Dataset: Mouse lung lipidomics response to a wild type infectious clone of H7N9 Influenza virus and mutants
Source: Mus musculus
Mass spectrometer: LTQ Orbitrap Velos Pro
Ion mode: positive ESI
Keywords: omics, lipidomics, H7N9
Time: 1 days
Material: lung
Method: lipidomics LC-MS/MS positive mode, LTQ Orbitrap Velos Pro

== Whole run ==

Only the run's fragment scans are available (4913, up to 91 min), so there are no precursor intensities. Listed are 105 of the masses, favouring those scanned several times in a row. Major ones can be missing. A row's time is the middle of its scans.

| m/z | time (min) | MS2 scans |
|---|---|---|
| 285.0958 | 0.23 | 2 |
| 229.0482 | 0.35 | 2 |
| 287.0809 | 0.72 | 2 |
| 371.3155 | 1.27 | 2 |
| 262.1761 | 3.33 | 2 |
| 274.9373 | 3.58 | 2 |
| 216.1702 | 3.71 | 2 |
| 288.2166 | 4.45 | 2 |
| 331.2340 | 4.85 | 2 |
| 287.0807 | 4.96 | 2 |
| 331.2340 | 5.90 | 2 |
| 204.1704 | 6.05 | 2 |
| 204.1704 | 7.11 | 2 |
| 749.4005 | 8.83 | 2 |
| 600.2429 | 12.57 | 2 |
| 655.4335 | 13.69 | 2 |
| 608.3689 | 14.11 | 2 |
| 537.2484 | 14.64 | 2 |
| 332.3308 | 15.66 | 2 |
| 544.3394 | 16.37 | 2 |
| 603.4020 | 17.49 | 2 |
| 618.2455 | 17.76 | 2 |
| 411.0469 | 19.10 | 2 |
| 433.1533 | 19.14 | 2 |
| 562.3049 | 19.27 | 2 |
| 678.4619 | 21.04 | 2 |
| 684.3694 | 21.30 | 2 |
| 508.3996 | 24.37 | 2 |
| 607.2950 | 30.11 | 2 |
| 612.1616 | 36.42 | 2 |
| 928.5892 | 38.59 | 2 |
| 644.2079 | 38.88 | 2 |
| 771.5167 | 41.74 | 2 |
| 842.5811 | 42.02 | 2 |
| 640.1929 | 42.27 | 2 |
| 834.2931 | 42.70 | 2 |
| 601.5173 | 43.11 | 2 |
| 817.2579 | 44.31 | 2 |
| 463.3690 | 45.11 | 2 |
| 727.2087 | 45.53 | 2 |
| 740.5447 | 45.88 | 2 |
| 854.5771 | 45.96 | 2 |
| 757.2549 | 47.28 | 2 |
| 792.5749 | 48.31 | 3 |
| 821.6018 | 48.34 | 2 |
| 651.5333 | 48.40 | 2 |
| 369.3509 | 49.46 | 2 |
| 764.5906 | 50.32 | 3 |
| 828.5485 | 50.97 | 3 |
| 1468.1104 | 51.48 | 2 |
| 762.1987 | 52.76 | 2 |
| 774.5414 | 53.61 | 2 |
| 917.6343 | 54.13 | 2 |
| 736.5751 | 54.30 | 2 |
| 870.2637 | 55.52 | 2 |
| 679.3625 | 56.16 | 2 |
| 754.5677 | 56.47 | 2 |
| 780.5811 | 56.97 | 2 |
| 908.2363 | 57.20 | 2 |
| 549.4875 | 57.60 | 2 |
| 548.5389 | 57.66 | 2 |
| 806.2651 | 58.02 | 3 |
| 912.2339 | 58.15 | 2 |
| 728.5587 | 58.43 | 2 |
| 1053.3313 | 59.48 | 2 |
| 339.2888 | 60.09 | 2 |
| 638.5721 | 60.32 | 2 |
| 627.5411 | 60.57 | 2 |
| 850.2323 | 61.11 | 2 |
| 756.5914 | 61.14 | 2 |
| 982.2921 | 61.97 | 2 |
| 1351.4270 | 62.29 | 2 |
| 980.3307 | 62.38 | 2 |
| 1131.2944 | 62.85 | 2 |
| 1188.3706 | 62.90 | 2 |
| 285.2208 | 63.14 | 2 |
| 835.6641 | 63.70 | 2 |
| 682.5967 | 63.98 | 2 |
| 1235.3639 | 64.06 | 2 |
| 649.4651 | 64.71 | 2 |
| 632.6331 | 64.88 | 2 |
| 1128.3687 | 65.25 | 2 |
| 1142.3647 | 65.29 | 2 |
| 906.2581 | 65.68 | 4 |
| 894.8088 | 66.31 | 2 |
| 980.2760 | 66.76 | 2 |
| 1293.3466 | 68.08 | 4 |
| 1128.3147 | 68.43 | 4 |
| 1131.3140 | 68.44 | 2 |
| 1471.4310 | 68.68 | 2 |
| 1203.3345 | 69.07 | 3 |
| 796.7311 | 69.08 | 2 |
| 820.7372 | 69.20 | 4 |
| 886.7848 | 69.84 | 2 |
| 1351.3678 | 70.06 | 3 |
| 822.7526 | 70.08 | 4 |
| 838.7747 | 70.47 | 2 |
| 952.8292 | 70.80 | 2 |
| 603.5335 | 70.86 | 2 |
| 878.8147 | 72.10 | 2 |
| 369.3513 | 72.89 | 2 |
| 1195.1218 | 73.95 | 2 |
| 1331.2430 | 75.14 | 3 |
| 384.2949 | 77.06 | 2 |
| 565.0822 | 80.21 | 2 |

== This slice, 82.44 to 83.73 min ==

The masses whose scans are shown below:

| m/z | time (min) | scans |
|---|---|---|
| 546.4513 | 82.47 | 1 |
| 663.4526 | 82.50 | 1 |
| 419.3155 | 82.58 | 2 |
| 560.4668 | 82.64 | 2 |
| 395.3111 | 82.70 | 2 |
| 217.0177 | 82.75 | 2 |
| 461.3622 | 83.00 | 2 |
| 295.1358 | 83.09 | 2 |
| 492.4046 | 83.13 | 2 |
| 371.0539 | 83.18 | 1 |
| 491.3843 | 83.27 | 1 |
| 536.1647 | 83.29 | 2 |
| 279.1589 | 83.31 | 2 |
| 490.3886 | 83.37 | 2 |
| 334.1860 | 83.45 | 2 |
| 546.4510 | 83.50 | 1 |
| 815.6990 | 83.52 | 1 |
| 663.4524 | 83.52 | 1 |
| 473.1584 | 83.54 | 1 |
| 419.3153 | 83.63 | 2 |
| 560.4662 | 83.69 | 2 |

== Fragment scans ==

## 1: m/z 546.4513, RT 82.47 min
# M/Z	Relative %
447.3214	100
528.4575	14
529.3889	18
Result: Ion formula probably C34H60NO4+. A better scan would help confirm this. Some main peaks are unassigned, so the spectrum may be mixed.

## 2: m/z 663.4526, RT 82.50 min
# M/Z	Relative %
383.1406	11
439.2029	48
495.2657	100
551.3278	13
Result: [M+H]+ of C42H63O4P; probably Tris(2,4-di-tert-butylphenyl)phosphate, CC(C)(C)c1ccc(OP(=O)(Oc2ccc(C(C)(C)C)cc2C(C)(C)C)Oc2ccc(C(C)(C)C)cc2C(C)(C)C)c(C(C)(C)C)c1 or a near isomer. (p = 0.83). Likely class: Organic phosphoric acids and derivatives.
Chance of each structure for C42H63O4P [M+H]+: Tris(2,4-di-tert-butylphenyl)phosphate, CC(C)(C)c1ccc(OP(=O)(Oc2ccc(C(C)(C)C)cc2C(C)(C)C)Oc2ccc(C(C)(C)C)cc2C(C)(C)C)c(C(C)(C)C)c1 (43%); tris(3,5-ditert-butylphenyl) phosphate, CC(C)(C)c1cc(OP(=O)(Oc2cc(C(C)(C)C)cc(C(C)(C)C)c2)Oc2cc(C(C)(C)C)cc(C(C)(C)C)c2)cc(C(C)(C)C)c1 (3%); other (54%)
Peak assignments: 383.1406: C22H24O4P+; 439.2029: C26H32O4P+; 495.2657: C30H40O4P+; 551.3278: C34H48O4P+

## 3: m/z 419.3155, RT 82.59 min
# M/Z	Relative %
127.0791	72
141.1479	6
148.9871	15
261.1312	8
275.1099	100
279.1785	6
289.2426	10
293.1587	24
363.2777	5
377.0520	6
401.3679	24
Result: Ion formula probably C26H43O4+. A better scan would help confirm this. Some main peaks are unassigned, so the spectrum may be mixed.

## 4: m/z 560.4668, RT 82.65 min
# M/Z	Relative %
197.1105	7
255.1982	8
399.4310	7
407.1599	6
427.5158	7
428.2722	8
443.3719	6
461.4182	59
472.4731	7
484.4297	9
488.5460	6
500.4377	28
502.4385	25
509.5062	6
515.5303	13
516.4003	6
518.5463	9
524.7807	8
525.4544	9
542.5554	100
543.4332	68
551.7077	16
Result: Ion formula probably C35H62NO4+. A better scan would help confirm this.

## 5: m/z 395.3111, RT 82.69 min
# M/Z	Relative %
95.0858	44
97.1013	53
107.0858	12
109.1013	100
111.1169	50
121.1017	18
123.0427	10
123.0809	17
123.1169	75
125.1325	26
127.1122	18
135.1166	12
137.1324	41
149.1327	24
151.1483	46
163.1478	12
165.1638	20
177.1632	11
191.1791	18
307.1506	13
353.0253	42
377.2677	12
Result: Low-mass fragments fit 165.1638 C12H21+, 163.1478 C12H19+, 151.1483 C11H19+, 149.1327 C11H17+, 137.1324 C10H17+, 135.1166 C10H15+, 127.1122 C8H15O+, 125.1325 C9H17+, 123.1169 C9H15+, 123.0809 C8H11O+, 121.1017 C9H13+, 111.1169 C8H15+, 109.1013 C8H13+, 107.0858 C8H11+, 97.1013 C7H13+, 95.0858 C7H11+. Formula: undetermined. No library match.

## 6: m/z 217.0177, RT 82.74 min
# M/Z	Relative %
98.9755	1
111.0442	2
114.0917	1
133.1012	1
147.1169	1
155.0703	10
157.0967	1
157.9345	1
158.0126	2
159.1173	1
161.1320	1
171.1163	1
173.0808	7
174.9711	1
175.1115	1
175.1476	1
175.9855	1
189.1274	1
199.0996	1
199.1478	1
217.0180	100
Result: Precursor loses C3H6 to 174.9711. Low-mass fragments fit 111.0442 C6H7O2+. Formula: undetermined. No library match.

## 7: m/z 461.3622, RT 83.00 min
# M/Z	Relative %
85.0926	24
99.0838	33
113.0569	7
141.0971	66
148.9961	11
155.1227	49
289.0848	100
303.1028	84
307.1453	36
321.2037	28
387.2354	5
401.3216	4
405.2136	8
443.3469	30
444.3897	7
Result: Ion formula C29H49O4+; adduct and structure open. A better scan would help confirm this. Some main peaks are unassigned, so the spectrum may be mixed.

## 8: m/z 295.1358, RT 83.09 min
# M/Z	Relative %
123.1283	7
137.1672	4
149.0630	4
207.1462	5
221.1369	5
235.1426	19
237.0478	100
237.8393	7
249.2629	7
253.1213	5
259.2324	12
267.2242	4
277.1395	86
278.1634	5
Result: Reads as siloxane background ion. A better scan would help confirm this. (p = 0.93)

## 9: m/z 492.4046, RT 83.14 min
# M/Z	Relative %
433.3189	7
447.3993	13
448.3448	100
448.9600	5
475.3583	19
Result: Ion formula probably C30H54NO4+. A better scan would help confirm this.

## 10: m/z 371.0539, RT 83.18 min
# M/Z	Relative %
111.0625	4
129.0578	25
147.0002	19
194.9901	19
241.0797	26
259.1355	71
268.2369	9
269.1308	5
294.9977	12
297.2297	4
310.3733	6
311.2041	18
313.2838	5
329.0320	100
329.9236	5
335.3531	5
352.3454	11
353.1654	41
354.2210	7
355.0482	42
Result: Reads as metal adduct ion. A better scan would help confirm this. (p = 0.76)

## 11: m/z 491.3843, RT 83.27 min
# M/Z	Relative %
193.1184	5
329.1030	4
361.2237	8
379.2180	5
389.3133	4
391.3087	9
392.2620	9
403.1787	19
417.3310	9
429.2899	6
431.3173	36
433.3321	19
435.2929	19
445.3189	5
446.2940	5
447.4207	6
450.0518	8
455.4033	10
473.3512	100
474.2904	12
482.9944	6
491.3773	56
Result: Candidate ion formulas, none certain: C29H51N2O4+, score 0.18. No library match.

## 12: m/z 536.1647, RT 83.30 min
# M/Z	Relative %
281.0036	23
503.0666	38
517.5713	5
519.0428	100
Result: Reads as siloxane background ion. A better scan would help confirm this. (p = 0.93)

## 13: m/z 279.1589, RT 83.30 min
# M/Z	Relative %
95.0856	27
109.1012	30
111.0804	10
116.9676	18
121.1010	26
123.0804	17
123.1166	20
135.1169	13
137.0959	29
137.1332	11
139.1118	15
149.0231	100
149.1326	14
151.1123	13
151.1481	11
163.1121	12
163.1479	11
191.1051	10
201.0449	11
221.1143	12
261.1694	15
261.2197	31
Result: C16H23O4+; most likely C16H22O4 as [M+H]+. No structure assigned. (p = 0.84). Likely class: Benzene and substituted derivatives.
Chance of each structure for C16H22O4 [M+H]+: Dibutyl phthalate, CCCCOC(=O)c1ccccc1C(=O)OCCCC (12%); other (88%)
Peak assignments: 95.0856: C7H11+; 109.1012: C8H13+; 111.0804: C7H11O+; 121.1010: C9H13+; 123.0804: C8H11O+; 123.1166: C9H15+; 135.1169: C10H15+; 137.0959: C9H13O+; 137.1332: C10H17+; 139.1118: C9H15O+; 149.0231: C8H5O3+; 149.1326: C11H17+; 151.1123: C10H15O+; 151.1481: C11H19+; 163.1121: C11H15O+; 163.1479: C12H19+

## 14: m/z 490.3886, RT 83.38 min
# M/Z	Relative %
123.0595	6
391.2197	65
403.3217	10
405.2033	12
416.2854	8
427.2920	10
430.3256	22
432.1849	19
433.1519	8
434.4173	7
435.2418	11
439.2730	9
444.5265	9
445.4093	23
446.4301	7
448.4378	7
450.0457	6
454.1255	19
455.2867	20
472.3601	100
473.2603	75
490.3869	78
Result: Ion formula probably C30H52NO4+. Some main peaks are unassigned, so the spectrum may be mixed.

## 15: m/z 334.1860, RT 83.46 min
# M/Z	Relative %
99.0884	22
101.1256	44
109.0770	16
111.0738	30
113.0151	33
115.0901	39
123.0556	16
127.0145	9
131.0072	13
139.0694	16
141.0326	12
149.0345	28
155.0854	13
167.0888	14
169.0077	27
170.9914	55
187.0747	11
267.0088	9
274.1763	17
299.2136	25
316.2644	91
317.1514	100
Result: Low-mass fragments fit 123.0556 C6H7N2O+. Formula: undetermined. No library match.

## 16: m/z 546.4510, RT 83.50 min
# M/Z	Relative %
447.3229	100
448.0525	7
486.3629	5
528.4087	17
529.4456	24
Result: Ion formula probably C34H60NO4+. A better scan would help confirm this. Some main peaks are unassigned, so the spectrum may be mixed.

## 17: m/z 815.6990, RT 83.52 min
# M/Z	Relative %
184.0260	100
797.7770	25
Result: Ion formula probably C47H96N2O6P+. A better scan would help confirm this.

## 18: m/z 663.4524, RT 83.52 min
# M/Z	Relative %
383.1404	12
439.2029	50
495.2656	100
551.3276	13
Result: [M+H]+ of C42H63O4P; probably Tris(2,4-di-tert-butylphenyl)phosphate, CC(C)(C)c1ccc(OP(=O)(Oc2ccc(C(C)(C)C)cc2C(C)(C)C)Oc2ccc(C(C)(C)C)cc2C(C)(C)C)c(C(C)(C)C)c1 or a near isomer. (p = 0.83). Likely class: Organic phosphoric acids and derivatives.
Chance of each structure for C42H63O4P [M+H]+: Tris(2,4-di-tert-butylphenyl)phosphate, CC(C)(C)c1ccc(OP(=O)(Oc2ccc(C(C)(C)C)cc2C(C)(C)C)Oc2ccc(C(C)(C)C)cc2C(C)(C)C)c(C(C)(C)C)c1 (43%); tris(3,5-ditert-butylphenyl) phosphate, CC(C)(C)c1cc(OP(=O)(Oc2cc(C(C)(C)C)cc(C(C)(C)C)c2)Oc2cc(C(C)(C)C)cc(C(C)(C)C)c2)cc(C(C)(C)C)c1 (3%); other (54%)
Peak assignments: 383.1404: C22H24O4P+; 439.2029: C26H32O4P+; 495.2656: C30H40O4P+; 551.3276: C34H48O4P+

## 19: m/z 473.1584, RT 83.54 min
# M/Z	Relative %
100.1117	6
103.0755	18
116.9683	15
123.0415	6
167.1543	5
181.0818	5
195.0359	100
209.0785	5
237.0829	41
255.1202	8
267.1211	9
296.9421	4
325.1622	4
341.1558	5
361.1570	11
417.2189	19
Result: Low-mass fragments fit 167.1543 C10H19N2+, 103.0755 C5H11O2+, 100.1117 C6H14N+. Formula: undetermined. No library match.

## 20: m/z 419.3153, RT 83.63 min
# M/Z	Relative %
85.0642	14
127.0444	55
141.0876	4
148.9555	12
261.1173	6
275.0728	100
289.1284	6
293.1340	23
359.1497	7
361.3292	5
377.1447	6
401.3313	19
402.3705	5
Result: Ion formula probably C26H43O4+. A better scan would help confirm this. Some main peaks are unassigned, so the spectrum may be mixed.

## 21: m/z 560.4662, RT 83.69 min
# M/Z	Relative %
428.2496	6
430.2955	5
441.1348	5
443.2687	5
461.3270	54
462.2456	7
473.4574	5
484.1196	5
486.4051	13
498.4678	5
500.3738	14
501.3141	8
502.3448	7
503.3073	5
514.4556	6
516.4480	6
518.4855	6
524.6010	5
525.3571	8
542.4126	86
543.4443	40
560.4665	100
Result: Ion formula probably C35H62NO4+. A better scan would help confirm this.

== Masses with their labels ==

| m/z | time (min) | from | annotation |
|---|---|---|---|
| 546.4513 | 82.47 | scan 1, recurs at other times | tentatively C34H60NO4+ (the spectrum may be mixed) (perhaps background, or a peak's tail) |
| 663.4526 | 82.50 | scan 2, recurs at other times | likely Tris(2,4-di-tert-butylphenyl)phosphate or an isomer, C42H63O4P [M+H]+, usually a lab contaminant (perhaps background, or a peak's tail) |
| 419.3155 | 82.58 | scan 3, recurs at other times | tentatively C26H43O4+ (the spectrum may be mixed) (perhaps background, or a peak's tail) |
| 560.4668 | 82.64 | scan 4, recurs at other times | tentatively C35H62NO4+ (perhaps background, or a peak's tail) |
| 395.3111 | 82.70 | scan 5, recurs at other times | not assigned (perhaps background, or a peak's tail) |
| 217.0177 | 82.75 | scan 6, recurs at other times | not assigned (perhaps background, or a peak's tail) |
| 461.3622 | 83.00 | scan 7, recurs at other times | probably C29H49O4+ (the spectrum may be mixed) (perhaps background, or a peak's tail) |
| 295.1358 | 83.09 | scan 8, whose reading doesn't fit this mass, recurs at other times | not assigned (perhaps background, or a peak's tail) |
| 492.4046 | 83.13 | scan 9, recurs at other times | tentatively C30H54NO4+ (perhaps background, or a peak's tail) |
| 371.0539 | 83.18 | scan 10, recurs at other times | probably a metal adduct ion (perhaps background, or a peak's tail) |
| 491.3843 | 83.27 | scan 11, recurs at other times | not assigned (perhaps background, or a peak's tail) |
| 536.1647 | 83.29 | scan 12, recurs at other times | probably a siloxane background ion (perhaps background, or a peak's tail) |
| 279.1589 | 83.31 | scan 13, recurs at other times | probably C16H22O4 [M+H]+ (perhaps background, or a peak's tail) |
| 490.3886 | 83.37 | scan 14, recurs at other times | tentatively C30H52NO4+ (the spectrum may be mixed) (perhaps background, or a peak's tail) |
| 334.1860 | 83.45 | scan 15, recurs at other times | not assigned (perhaps background, or a peak's tail) |
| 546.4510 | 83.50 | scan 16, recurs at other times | tentatively C34H60NO4+ (the spectrum may be mixed) (perhaps background, or a peak's tail) |
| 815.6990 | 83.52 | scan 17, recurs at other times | tentatively C47H96N2O6P+ (perhaps background, or a peak's tail) |
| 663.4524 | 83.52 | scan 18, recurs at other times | likely Tris(2,4-di-tert-butylphenyl)phosphate or an isomer, C42H63O4P [M+H]+, usually a lab contaminant (perhaps background, or a peak's tail) |
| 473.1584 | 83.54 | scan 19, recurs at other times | not assigned (perhaps background, or a peak's tail) |
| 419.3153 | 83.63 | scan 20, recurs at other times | tentatively C26H43O4+ (the spectrum may be mixed) (perhaps background, or a peak's tail) |
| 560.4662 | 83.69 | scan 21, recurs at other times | tentatively C35H62NO4+ (perhaps background, or a peak's tail) |